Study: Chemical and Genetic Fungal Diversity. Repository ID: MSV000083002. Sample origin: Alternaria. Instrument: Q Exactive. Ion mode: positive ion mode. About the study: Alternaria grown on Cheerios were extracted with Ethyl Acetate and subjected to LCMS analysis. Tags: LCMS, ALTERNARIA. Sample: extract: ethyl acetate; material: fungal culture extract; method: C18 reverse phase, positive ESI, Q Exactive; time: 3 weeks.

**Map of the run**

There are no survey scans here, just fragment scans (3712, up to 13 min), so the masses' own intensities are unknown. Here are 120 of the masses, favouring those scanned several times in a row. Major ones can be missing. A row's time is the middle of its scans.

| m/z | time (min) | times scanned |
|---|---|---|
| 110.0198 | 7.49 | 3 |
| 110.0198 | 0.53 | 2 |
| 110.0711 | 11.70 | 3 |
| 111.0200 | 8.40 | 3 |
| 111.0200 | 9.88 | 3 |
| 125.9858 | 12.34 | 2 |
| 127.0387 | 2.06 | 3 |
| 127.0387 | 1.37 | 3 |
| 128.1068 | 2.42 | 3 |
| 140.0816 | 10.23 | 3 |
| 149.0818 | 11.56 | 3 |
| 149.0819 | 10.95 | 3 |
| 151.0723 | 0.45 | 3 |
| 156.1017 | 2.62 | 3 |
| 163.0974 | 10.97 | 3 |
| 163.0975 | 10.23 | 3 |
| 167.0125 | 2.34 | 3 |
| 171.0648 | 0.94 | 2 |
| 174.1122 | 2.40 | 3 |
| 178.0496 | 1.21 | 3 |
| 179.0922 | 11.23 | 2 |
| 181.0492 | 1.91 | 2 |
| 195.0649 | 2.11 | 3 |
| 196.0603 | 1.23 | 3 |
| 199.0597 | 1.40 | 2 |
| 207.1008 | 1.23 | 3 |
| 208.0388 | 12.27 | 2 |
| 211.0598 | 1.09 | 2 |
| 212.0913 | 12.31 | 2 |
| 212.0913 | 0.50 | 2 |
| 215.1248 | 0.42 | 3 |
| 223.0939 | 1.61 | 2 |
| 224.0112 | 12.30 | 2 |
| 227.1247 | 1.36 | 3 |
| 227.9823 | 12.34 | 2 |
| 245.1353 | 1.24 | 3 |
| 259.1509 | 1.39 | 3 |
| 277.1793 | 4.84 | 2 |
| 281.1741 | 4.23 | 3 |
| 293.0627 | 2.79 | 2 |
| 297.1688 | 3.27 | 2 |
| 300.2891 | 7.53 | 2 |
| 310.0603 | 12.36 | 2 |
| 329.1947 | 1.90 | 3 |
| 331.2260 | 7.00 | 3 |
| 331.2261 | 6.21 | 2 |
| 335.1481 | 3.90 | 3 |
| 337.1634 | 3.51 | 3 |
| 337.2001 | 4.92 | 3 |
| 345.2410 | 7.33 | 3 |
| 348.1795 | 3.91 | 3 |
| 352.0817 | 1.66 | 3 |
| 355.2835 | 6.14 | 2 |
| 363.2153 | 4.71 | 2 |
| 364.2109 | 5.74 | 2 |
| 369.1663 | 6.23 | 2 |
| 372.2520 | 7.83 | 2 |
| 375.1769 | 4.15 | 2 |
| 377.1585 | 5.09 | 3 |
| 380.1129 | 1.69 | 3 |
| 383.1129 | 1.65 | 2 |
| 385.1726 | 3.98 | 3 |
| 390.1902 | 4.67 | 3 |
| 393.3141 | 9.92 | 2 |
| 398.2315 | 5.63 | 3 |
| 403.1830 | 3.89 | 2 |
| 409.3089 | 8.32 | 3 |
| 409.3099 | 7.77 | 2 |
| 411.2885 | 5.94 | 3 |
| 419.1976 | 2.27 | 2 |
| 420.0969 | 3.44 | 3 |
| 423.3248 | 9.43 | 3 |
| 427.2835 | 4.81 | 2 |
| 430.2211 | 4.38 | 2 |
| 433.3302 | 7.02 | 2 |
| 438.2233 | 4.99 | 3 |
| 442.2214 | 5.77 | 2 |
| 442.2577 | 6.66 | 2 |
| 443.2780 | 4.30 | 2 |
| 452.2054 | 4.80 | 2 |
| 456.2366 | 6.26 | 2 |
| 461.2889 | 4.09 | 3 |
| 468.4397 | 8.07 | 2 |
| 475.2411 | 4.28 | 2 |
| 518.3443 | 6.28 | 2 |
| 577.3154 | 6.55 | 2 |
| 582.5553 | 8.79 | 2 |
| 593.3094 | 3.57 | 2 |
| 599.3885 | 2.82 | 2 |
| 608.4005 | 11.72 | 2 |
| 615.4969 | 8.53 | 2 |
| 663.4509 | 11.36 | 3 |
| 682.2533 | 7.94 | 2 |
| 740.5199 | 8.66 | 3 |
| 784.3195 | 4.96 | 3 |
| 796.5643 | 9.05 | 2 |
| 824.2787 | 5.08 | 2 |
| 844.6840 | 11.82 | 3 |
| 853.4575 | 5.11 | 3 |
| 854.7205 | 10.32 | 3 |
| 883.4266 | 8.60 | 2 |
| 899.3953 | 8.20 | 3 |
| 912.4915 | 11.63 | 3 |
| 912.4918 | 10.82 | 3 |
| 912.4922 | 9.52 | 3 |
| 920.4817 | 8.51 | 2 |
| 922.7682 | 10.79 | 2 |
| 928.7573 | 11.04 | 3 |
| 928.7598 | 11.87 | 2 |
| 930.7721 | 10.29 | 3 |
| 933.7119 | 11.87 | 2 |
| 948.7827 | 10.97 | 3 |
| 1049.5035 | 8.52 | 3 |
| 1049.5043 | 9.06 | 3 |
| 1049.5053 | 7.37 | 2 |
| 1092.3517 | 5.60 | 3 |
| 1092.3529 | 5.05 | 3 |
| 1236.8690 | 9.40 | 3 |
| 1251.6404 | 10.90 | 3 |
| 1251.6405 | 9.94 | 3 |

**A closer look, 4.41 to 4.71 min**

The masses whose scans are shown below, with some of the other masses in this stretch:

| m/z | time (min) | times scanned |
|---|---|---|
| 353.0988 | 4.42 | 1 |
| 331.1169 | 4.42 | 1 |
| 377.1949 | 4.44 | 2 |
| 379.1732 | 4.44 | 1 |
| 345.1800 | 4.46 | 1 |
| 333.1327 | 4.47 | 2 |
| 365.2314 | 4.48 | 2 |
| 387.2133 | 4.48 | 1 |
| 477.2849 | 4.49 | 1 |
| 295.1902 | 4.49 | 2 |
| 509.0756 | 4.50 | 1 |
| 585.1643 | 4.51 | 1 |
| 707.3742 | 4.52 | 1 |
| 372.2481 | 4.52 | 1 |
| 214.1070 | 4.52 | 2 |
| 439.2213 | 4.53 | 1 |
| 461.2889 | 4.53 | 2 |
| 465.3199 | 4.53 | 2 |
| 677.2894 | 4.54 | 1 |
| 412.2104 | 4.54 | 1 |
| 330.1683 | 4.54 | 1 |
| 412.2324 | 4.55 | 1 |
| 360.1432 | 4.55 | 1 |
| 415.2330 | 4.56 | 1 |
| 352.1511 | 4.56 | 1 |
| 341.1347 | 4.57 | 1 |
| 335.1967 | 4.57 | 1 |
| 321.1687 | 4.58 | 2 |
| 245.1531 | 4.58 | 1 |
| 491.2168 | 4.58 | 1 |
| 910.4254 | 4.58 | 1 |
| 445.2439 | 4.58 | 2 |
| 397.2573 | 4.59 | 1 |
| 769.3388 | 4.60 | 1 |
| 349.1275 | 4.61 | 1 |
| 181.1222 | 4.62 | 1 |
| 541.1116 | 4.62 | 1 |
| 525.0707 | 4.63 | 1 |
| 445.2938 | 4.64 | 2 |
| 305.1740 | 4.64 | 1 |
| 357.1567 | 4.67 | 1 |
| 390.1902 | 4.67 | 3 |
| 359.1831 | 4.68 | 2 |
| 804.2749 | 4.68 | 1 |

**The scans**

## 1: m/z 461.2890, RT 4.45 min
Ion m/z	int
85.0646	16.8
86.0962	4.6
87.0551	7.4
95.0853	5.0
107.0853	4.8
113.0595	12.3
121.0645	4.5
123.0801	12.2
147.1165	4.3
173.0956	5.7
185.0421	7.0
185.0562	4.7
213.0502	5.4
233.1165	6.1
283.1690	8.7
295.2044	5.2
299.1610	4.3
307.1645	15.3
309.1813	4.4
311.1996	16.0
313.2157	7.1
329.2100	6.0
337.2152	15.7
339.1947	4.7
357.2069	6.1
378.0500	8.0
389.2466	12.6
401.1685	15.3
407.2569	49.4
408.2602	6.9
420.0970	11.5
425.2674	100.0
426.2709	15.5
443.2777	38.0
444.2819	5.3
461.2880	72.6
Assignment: Likely formula C27H40O6 ([M+H]+, ion C27H41O6+). Class: Steroids and steroid derivatives.
Fragment ions:
85.0646 = C5H9O+
95.0853 = C7H11+
107.0853 = C8H11+
113.0595 = C6H9O2+
121.0645 = C8H9O+
123.0801 = C8H11O+
147.1165 = C11H15+
173.0956 = C12H13O+
233.1165 = C14H17O3+
283.1690 = C19H23O2+
295.2044 = C21H27O+
311.1996 = C21H27O2+
313.2157 = C21H29O2+
329.2100 = C21H29O3+
389.2466 = C27H33O2+
407.2569 = C27H35O3+ (loss of 3 H2O)
425.2674 = C27H37O4+ (loss of 2 H2O)
443.2777 = C27H39O5+ (loss of H2O)
461.2880 = C27H41O6+ precursor

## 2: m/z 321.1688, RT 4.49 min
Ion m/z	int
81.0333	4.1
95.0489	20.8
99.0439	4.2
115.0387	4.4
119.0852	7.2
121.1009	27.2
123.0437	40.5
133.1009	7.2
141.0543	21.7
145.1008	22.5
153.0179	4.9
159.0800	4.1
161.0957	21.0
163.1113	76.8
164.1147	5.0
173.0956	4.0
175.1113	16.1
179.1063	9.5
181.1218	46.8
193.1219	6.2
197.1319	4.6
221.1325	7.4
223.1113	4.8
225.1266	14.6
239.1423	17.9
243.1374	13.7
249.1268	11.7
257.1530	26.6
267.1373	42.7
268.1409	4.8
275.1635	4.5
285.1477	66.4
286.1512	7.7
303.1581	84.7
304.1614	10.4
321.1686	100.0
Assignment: Likely formula C18H24O5 ([M+H]+, ion C18H25O5+).
Fragment ions:
81.0333 = C5H5O+
95.0489 = C6H7O+
99.0439 = C5H7O2+
115.0387 = C5H7O3+
119.0852 = C9H11+
121.1009 = C9H13+
123.0437 = C7H7O2+
133.1009 = C10H13+
141.0543 = C7H9O3+
145.1008 = C11H13+
153.0179 = C7H5O4+
159.0800 = C11H11O+
161.0957 = C11H13O+
163.1113 = C11H15O+
173.0956 = C12H13O+
175.1113 = C12H15O+
179.1063 = C11H15O2+
181.1218 = C11H17O2+
193.1219 = C12H17O2+
197.1319 = C15H17+
221.1325 = C17H17+
223.1113 = C16H15O+
225.1266 = C16H17O+
239.1423 = C17H19O+
243.1374 = C16H19O2+ (loss of C2H6O3)
249.1268 = C18H17O+
257.1530 = C17H21O2+ (loss of CH2O2 + H2O)
267.1373 = C18H19O2+ (loss of 3 H2O)
275.1635 = C17H23O3+ (loss of CH2O2)
285.1477 = C18H21O3+ (loss of 2 H2O)
303.1581 = C18H23O4+ (loss of H2O)
321.1686 = C18H25O5+ precursor
Chance of each structure for C18H24O5 [M+H]+:
CC12CCC3C(CCC4(O)C(O)C(=O)C=CC34O)C1CCC2=O, p=0.04
Tricycloalternarene L, CC(CCC(=O)O)C1=CCC2(C)OC3=C(CC12)C(=O)CCC3O, p=0.03
Tricycloalternarene a, CC(CCC(=O)O)C1=CCC2(C)OC3=C(CC12)C(=O)C(O)CC3, p=0.03
none of these, p=0.90

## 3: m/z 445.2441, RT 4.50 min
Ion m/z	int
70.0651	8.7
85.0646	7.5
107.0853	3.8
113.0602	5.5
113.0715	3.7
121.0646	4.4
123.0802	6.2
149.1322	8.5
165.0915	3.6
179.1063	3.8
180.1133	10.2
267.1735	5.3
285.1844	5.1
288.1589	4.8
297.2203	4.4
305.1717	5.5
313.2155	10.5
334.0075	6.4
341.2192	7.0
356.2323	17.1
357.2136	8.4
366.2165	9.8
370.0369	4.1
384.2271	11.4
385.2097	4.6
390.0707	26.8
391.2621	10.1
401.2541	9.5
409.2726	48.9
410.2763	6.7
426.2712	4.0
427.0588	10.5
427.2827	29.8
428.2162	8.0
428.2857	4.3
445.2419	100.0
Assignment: Precursor loses CO2 to 401.2541. Low-mass fragments fit 149.1322 C11H17+, 123.0802 C8H11O+, 121.0646 C8H9O+, 107.0853 C8H11+, 85.0646 C5H9O+, 70.0651 C4H8N+. Possible markers: 70.0651 (proline immonium). No formula scored well. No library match.

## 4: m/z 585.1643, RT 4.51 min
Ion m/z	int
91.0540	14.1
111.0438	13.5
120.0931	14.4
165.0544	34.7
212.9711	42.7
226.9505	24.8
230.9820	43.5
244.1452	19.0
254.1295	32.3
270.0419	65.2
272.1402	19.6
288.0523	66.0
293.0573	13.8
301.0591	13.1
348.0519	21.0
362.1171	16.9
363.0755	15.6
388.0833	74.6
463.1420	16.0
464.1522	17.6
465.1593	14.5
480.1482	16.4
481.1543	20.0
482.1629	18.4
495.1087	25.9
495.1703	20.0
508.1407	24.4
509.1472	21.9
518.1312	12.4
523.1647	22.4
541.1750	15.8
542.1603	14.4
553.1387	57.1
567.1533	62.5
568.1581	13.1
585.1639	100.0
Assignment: Precursor loses H2O to 567.1533, CH4O to 553.1387, HNCO to 542.1603, CO2 to 541.1750. Low-mass fragments fit 111.0438 C6H7O2+, 91.0540 C7H7+. Possible markers: 91.0540 (benzyl or tropylium). No formula scored well. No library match.

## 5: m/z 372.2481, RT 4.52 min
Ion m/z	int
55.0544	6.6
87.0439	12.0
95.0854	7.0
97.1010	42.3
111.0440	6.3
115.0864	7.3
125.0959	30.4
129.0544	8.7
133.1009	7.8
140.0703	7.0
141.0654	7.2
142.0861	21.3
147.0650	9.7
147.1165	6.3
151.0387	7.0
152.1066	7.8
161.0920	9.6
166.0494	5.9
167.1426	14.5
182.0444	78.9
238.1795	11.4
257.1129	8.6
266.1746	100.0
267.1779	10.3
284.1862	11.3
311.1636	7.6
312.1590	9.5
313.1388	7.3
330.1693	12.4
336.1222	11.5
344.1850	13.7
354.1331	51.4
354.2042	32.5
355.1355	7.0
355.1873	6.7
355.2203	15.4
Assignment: Best ion formula, uncertain: C18H34N3O5+.
Fragment ions:
55.0544 = C4H7+
87.0439 = C4H7O2+
95.0854 = C7H11+
97.1010 = C7H13+
111.0440 = C6H7O2+
115.0864 = C5H11N2O+
125.0959 = C8H13O+
129.0544 = C6H9O3+
133.1009 = C10H13+
140.0703 = C7H10NO2+
141.0654 = C6H9N2O2+
142.0861 = C7H12NO2+
147.0650 = C6H11O4+
147.1165 = C11H15+
151.0387 = C8H7O3+
152.1066 = C9H14NO+
161.0920 = C6H13N2O3+
166.0494 = C8H8NO3+
167.1426 = C11H19O+
182.0444 = C8H8NO4+
238.1795 = C14H24NO2+
257.1129 = C11H17N2O5+
266.1746 = C15H24NO3+

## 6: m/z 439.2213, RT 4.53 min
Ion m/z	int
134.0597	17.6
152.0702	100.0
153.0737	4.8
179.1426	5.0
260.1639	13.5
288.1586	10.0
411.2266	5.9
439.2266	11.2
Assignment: Ion formula C25H31N2O5+; adduct and structure open.
Fragment ions:
134.0597 = C8H8NO+
152.0702 = C8H10NO2+
179.1426 = C12H19O+
260.1639 = C16H22NO2+
288.1586 = C17H22NO3+
411.2266 = C24H31N2O4+ (loss of CO)
439.2266 = C25H31N2O5+ precursor

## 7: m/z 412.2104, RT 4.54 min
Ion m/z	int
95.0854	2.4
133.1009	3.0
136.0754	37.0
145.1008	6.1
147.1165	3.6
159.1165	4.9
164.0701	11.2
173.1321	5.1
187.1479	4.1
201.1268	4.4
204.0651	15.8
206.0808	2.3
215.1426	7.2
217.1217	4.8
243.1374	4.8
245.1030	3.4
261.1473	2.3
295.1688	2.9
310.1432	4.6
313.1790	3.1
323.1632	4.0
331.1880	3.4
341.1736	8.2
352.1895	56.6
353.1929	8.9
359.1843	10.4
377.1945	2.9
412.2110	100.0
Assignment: Best ion formula, uncertain: C24H30NO5+.
Fragment ions:
95.0854 = C7H11+
133.1009 = C10H13+
136.0754 = C8H10NO+
145.1008 = C11H13+
147.1165 = C11H15+
159.1165 = C12H15+
164.0701 = C9H10NO2+
173.1321 = C13H17+
187.1479 = C14H19+
201.1268 = C14H17O+
204.0651 = C11H10NO3+
206.0808 = C11H12NO3+
215.1426 = C15H19O+
217.1217 = C14H17O2+
243.1374 = C16H19O2+
261.1473 = C16H21O3+
295.1688 = C20H23O2+
310.1432 = C19H20NO3+
313.1790 = C20H25O3+ (loss of C4H5NO2)
323.1632 = C21H23O3+ (loss of C3H7NO2)
341.1736 = C21H25O4+ (loss of C3H5NO)
352.1895 = C22H26NO3+ (loss of C2H4O2)
359.1843 = C21H27O5+ (loss of C3H3N)
412.2110 = C24H30NO5+ precursor

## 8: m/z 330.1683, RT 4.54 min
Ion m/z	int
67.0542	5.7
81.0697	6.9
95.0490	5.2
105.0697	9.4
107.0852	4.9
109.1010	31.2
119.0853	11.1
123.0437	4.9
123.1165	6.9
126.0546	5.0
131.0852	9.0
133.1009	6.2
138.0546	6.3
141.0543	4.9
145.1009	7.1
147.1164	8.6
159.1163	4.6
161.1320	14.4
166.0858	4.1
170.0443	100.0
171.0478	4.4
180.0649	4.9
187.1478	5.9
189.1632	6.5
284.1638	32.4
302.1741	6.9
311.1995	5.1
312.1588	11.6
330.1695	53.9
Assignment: Ion formula C19H24NO4+; adduct and structure open.
Fragment ions:
67.0542 = C5H7+
81.0697 = C6H9+
95.0490 = C6H7O+
105.0697 = C8H9+
107.0852 = C8H11+
109.1010 = C8H13+
119.0853 = C9H11+
123.0437 = C7H7O2+
123.1165 = C9H15+
126.0546 = C6H8NO2+
131.0852 = C10H11+
133.1009 = C10H13+
138.0546 = C7H8NO2+
141.0543 = C7H9O3+
145.1009 = C11H13+
147.1164 = C11H15+
159.1163 = C12H15+
161.1320 = C12H17+
166.0858 = C9H12NO2+
170.0443 = C7H8NO4+
180.0649 = C9H10NO3+
187.1478 = C14H19+
189.1632 = C14H21+
284.1638 = C18H22NO2+ (loss of CH2O2)
302.1741 = C18H24NO3+ (loss of CO)
312.1588 = C19H22NO3+ (loss of H2O)
330.1695 = C19H24NO4+ precursor

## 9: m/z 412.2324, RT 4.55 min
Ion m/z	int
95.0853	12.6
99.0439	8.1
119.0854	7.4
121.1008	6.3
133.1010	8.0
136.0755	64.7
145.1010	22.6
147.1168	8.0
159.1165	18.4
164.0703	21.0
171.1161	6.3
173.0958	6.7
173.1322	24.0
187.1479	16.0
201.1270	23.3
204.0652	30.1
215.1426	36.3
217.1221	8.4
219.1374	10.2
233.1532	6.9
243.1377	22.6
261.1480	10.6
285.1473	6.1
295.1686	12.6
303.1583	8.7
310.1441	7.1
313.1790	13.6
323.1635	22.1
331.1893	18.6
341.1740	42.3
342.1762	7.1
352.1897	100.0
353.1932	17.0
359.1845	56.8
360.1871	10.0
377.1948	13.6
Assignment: Best ion formula, uncertain: C21H34NO7+.
Fragment ions:
95.0853 = C7H11+
99.0439 = C5H7O2+
119.0854 = C9H11+
121.1008 = C9H13+
133.1010 = C10H13+
145.1010 = C11H13+
147.1168 = C11H15+
159.1165 = C12H15+
164.0703 = C9H10NO2+
171.1161 = C13H15+
173.0958 = C12H13O+
173.1322 = C13H17+
187.1479 = C14H19+
201.1270 = C14H17O+
204.0652 = C11H10NO3+
215.1426 = C15H19O+
217.1221 = C14H17O2+
219.1374 = C14H19O2+
233.1532 = C15H21O2+
261.1480 = C16H21O3+
285.1473 = C18H21O3+
295.1686 = C20H23O2+
303.1583 = C18H23O4+
310.1441 = C19H20NO3+
313.1790 = C20H25O3+
323.1635 = C21H23O3+
331.1893 = C20H27O4+
341.1740 = C21H25O4+
359.1845 = C21H27O5+ (loss of 2 H2O + NH3)
377.1948 = C21H29O6+ (loss of H2O + NH3)

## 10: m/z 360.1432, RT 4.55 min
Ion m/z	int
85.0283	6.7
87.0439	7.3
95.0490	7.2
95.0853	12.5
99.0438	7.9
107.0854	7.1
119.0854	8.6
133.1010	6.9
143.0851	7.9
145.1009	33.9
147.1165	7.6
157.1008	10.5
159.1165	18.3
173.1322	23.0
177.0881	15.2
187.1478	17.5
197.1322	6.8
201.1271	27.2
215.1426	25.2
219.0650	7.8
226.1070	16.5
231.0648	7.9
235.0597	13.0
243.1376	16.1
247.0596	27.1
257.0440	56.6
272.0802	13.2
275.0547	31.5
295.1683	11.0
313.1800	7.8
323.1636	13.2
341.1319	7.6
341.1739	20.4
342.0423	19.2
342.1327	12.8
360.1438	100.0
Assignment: Likely formula C19H21NO6 ([M+H]+, ion C19H22NO6+).
Fragment ions:
85.0283 = C4H5O2+
87.0439 = C4H7O2+
95.0490 = C6H7O+
95.0853 = C7H11+
99.0438 = C5H7O2+
107.0854 = C8H11+
119.0854 = C9H11+
133.1010 = C10H13+
143.0851 = C11H11+
145.1009 = C11H13+
147.1165 = C11H15+
157.1008 = C12H13+
159.1165 = C12H15+
173.1322 = C13H17+
187.1478 = C14H19+
197.1322 = C15H17+
201.1271 = C14H17O+
215.1426 = C15H19O+
219.0650 = C12H11O4+
226.1070 = C11H16NO4+
231.0648 = C13H11O4+
235.0597 = C12H11O5+
243.1376 = C16H19O2+
247.0596 = C13H11O5+
257.0440 = C14H9O5+
275.0547 = C14H11O6+ (loss of C5H11N)
342.1327 = C19H20NO5+ (loss of H2O)
360.1438 = C19H22NO6+ precursor

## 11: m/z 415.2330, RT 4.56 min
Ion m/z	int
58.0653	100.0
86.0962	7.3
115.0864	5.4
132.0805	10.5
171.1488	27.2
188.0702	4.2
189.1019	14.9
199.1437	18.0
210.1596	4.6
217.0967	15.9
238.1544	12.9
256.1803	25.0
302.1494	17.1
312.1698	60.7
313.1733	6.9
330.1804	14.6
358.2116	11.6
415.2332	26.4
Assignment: [M+H]+ of Tentoxin (C22H30N4O4); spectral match. CC(C)CC1NC(=O)C(C)N(C)C(=O)CNC(=O)C(=Cc2ccccc2)N(C)C1=O Regioisomers cannot be ruled out by MS2.
Fragment ions:
58.0653 = C3H8N+
86.0962 = C5H12N+
115.0864 = C5H11N2O+
132.0805 = C9H10N+
171.1488 = C9H19N2O+
188.0702 = C11H10NO2+
189.1019 = C11H13N2O+
199.1437 = C10H19N2O2+
210.1596 = C11H20N3O+
217.0967 = C12H13N2O2+
238.1544 = C12H20N3O2+
256.1803 = C16H22N3+
302.1494 = C16H20N3O3+
312.1698 = C18H22N3O2+
330.1804 = C18H24N3O3+ (loss of C4H7NO)
358.2116 = C20H28N3O3+ (loss of C2H3NO)
415.2332 = C22H31N4O4+ precursor

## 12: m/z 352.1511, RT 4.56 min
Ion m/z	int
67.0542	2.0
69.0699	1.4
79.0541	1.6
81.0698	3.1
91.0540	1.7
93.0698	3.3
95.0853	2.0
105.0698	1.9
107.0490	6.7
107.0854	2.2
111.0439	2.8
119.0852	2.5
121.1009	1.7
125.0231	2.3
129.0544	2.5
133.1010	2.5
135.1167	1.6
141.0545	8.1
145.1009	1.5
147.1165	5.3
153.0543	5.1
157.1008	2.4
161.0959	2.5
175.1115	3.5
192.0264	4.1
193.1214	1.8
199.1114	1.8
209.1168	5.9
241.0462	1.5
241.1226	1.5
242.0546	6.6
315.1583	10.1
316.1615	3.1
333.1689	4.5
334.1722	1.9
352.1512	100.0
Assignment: Likely formula C19H23NO4 ([M+Na]+, ion C19H23NNaO4+).
Fragment ions:
67.0542 = C5H7+
69.0699 = C5H9+
79.0541 = C6H7+
81.0698 = C6H9+
91.0540 = C7H7+
93.0698 = C7H9+
95.0853 = C7H11+
105.0698 = C8H9+
107.0490 = C7H7O+
107.0854 = C8H11+
111.0439 = C6H7O2+
119.0852 = C9H11+
121.1009 = C9H13+
125.0231 = C6H5O3+
129.0544 = C6H9O3+
133.1010 = C10H13+
135.1167 = C10H15+
141.0545 = C7H9O3+
145.1009 = C11H13+
147.1165 = C11H15+
153.0543 = C8H9O3+
157.1008 = C12H13+
161.0959 = C11H13O+
175.1115 = C12H15O+
192.0264 = C7H7NNaO4+
193.1214 = C12H17O2+
199.1114 = C14H15O+
209.1168 = C12H17O3+
241.0462 = C12H10NaO4+
241.1226 = C16H17O2+
242.0546 = C12H11NaO4+•
315.1583 = C19H23O4+ (loss of NNa)
352.1512 = C19H23NNaO4+ precursor

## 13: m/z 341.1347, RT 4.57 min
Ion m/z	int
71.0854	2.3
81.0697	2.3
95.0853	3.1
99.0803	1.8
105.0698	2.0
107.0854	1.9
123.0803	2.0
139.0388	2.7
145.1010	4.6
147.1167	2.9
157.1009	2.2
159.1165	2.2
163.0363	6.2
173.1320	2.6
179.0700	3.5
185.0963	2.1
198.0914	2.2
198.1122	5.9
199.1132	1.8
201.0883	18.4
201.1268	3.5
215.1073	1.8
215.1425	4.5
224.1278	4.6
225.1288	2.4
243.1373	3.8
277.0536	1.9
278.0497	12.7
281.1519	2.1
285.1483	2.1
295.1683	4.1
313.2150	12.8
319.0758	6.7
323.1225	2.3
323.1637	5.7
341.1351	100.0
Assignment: Low-mass fragments fit 173.1320 C13H17+, 159.1165 C12H15+, 157.1009 C12H13+, 147.1167 C11H15+, 145.1010 C11H13+, 139.0388 C7H7O3+, 123.0803 C8H11O+, 107.0854 C8H11+, 105.0698 C8H9+, 99.0803 C6H11O+, 95.0853 C7H11+, 81.0697 C6H9+, 71.0854 C5H11+. No formula scored well. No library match.

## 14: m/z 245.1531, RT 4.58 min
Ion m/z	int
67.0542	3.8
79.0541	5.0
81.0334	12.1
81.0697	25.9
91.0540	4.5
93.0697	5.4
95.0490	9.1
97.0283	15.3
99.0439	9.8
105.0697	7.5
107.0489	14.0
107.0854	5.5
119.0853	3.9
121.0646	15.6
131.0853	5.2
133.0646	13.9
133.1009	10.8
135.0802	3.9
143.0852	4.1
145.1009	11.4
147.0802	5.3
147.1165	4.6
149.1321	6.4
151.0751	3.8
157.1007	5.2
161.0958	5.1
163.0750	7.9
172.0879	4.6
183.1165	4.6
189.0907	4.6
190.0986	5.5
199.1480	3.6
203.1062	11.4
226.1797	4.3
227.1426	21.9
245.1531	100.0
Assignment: Ion formula C16H21O2+; adduct and structure open.
Fragment ions:
67.0542 = C5H7+
79.0541 = C6H7+
81.0334 = C5H5O+
81.0697 = C6H9+
91.0540 = C7H7+
93.0697 = C7H9+
95.0490 = C6H7O+
97.0283 = C5H5O2+
99.0439 = C5H7O2+
105.0697 = C8H9+
107.0489 = C7H7O+
107.0854 = C8H11+
119.0853 = C9H11+
121.0646 = C8H9O+
131.0853 = C10H11+
133.0646 = C9H9O+
133.1009 = C10H13+
135.0802 = C9H11O+
143.0852 = C11H11+
145.1009 = C11H13+
147.0802 = C10H11O+ (loss of C6H10O)
147.1165 = C11H15+ (loss of C5H6O2)
149.1321 = C11H17+ (loss of C5H4O2)
151.0751 = C9H11O2+ (loss of C7H10)
157.1007 = C12H13+ (loss of C4H8O2)
161.0958 = C11H13O+ (loss of C5H8O)
163.0750 = C10H11O2+ (loss of C6H10)
172.0879 = C12H12O+•
183.1165 = C14H15+ (loss of C2H6O2)
189.0907 = C12H13O2+ (loss of C4H8)
190.0986 = C12H14O2+•
199.1480 = C15H19+ (loss of CH2O2)
203.1062 = C13H15O2+ (loss of C3H6)
227.1426 = C16H19O+ (loss of H2O)
245.1531 = C16H21O2+ precursor

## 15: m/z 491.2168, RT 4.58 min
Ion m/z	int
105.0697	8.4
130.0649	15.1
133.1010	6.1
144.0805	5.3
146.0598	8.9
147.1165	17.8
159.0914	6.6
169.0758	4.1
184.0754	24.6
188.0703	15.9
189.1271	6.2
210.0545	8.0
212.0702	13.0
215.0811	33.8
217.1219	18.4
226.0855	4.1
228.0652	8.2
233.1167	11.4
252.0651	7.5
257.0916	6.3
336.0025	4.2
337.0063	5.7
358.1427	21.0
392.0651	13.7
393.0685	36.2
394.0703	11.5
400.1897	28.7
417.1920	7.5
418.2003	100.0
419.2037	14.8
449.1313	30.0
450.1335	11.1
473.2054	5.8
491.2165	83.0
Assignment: Likely metal adduct ion.

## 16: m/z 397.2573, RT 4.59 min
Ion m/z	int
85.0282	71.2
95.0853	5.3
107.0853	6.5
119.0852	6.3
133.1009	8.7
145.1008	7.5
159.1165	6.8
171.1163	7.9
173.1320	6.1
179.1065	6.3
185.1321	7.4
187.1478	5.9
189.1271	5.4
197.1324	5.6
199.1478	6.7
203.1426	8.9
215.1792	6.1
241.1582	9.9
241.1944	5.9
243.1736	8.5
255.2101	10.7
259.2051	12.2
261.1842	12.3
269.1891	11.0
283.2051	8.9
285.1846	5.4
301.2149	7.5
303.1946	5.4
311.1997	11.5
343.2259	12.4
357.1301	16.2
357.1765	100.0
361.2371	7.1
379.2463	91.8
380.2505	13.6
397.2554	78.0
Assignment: Likely formula C22H36O6 ([M+H]+, ion C22H37O6+).
Fragment ions:
85.0282 = C4H5O2+
95.0853 = C7H11+
107.0853 = C8H11+
119.0852 = C9H11+
133.1009 = C10H13+
145.1008 = C11H13+
159.1165 = C12H15+
171.1163 = C13H15+
173.1320 = C13H17+
179.1065 = C11H15O2+
185.1321 = C14H17+
187.1478 = C14H19+
189.1271 = C13H17O+
197.1324 = C15H17+
199.1478 = C15H19+
203.1426 = C14H19O+
215.1792 = C16H23+
255.2101 = C19H27+
259.2051 = C18H27O+
261.1842 = C17H25O2+
269.1891 = C19H25O+
283.2051 = C20H27O+
285.1846 = C19H25O2+
301.2149 = C20H29O2+
303.1946 = C19H27O3+
311.1997 = C21H27O2+
343.2259 = C22H31O3+ (loss of 3 H2O)
361.2371 = C22H33O4+ (loss of 2 H2O)
379.2463 = C22H35O5+ (loss of H2O)
397.2554 = C22H37O6+ precursor

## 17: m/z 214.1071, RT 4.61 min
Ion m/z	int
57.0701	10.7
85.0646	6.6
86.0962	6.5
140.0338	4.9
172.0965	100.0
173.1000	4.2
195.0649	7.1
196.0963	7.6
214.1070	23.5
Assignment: Ion formula C10H16NO4+; adduct and structure open.
Fragment ions:
57.0701 = C4H9+
85.0646 = C5H9O+
86.0962 = C5H12N+
140.0338 = C6H6NO3+ (loss of C4H10O)
172.0965 = C8H14NO3+ (loss of C2H2O)
196.0963 = C10H14NO3+ (loss of H2O)
214.1070 = C10H16NO4+ precursor

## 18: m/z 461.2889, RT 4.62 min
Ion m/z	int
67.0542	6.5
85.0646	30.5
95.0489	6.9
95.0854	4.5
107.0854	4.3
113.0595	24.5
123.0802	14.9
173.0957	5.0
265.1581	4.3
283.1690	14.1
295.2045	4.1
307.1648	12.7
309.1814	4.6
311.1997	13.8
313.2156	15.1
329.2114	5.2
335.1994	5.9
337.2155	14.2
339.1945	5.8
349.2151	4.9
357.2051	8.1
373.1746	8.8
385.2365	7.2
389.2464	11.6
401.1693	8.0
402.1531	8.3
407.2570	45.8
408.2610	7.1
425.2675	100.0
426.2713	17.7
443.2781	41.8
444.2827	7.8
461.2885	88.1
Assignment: Ion formula C27H41O6+; adduct and structure open.
Fragment ions:
67.0542 = C5H7+
85.0646 = C5H9O+
95.0489 = C6H7O+
95.0854 = C7H11+
107.0854 = C8H11+
113.0595 = C6H9O2+
123.0802 = C8H11O+
173.0957 = C12H13O+
283.1690 = C19H23O2+
295.2045 = C21H27O+
311.1997 = C21H27O2+
313.2156 = C21H29O2+
329.2114 = C21H29O3+
349.2151 = C24H29O2+
357.2051 = C22H29O4+
385.2365 = C24H33O4+ (loss of C3H8O2)
389.2464 = C27H33O2+
407.2570 = C27H35O3+ (loss of 3 H2O)
425.2675 = C27H37O4+ (loss of 2 H2O)
443.2781 = C27H39O5+ (loss of H2O)
461.2885 = C27H41O6+ precursor

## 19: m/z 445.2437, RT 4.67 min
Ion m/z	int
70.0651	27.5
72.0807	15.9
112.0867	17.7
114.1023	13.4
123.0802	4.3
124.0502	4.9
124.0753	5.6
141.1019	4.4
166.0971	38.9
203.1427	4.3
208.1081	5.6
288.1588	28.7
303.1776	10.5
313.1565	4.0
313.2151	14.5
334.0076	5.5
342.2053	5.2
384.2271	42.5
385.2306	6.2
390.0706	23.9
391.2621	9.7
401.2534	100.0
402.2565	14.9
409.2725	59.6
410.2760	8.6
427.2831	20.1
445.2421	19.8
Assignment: Best ion formula, uncertain: C23H33N4O5+.
Fragment ions:
70.0651 = C4H8N+
72.0807 = C4H10N+
112.0867 = C5H10N3+
114.1023 = C5H12N3+
123.0802 = C8H11O+
124.0502 = C5H6N3O+
124.0753 = C7H10NO+
141.1019 = C7H13N2O+
166.0971 = C8H12N3O+
203.1427 = C14H19O+
208.1081 = C10H14N3O2+
288.1588 = C17H22NO3+
313.2151 = C21H29O2+
342.2053 = C21H28NO3+
384.2271 = C22H30N3O3+ (loss of CH3NO2)
401.2534 = C22H33N4O3+ (loss of CO2)
445.2421 = C23H33N4O5+ precursor

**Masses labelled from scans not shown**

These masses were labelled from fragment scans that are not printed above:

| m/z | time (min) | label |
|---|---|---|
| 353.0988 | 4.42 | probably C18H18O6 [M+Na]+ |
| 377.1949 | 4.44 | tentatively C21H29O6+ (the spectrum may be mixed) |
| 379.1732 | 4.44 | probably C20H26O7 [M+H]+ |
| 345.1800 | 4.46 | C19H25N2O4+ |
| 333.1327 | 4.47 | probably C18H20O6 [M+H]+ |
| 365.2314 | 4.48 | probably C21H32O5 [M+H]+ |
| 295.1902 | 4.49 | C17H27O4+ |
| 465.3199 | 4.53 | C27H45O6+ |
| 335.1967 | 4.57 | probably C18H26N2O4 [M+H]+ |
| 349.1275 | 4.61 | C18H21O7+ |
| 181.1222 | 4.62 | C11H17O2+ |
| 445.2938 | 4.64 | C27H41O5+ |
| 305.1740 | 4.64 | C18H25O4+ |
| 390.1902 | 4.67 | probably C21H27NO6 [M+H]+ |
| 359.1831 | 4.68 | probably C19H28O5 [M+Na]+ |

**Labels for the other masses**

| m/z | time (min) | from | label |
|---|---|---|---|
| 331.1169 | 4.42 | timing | probably [M+H]+ of the molecule that gives 353.0988 (C18H18O6) |
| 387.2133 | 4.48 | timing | probably [M+Na]+ of the molecule that gives 365.2314 (C21H32O5) |
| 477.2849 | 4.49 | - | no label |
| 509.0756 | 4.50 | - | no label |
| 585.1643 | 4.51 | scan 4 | no label |
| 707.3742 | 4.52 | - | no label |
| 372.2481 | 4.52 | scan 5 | tentatively C18H34N3O5+ |
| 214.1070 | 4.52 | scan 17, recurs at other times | C10H16NO4+ (perhaps background, or a peak's tail) |
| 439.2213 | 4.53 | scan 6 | C25H31N2O5+ |
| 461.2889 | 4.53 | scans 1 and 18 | probably C27H40O6 [M+H]+ |
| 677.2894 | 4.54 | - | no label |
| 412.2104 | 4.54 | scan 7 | tentatively C24H30NO5+ |
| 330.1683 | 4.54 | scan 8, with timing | probably [M+H]+ of the molecule that gives 352.1511 (C19H23NO4) |
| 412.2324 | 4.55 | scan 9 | tentatively C21H34NO7+ |
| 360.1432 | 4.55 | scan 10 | probably C19H21NO6 [M+H]+ |
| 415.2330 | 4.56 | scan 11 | putatively Tentoxin or an isomer, C22H30N4O4 [M+H]+ |
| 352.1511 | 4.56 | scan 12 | probably C19H23NO4 [M+Na]+ |
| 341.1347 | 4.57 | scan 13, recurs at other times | no label (perhaps background, or a peak's tail) |
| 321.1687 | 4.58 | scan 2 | probably C18H24O5 [M+H]+ |
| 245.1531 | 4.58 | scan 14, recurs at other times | C16H21O2+ (perhaps background, or a peak's tail) |
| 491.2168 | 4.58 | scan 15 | probably a metal adduct ion |
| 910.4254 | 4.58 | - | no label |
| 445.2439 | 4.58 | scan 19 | tentatively C23H33N4O5+ |
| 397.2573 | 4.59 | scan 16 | probably C22H36O6 [M+H]+ |
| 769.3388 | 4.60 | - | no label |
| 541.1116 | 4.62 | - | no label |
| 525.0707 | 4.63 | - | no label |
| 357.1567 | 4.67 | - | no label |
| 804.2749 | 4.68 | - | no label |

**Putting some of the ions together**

- At 4.42 min, 2 masses probably come from one molecule, C18H18O6: 353.0988 [M+Na]+ and 331.1169 [M+H]+.
- At 4.48 min, 2 masses probably come from one molecule, C21H32O5: 365.2314 [M+H]+ and 387.2133 [M+Na]+.
- At 4.56 min, 2 masses probably come from one molecule, C19H23NO4: 352.1511 [M+Na]+ and 330.1683 [M+H]+.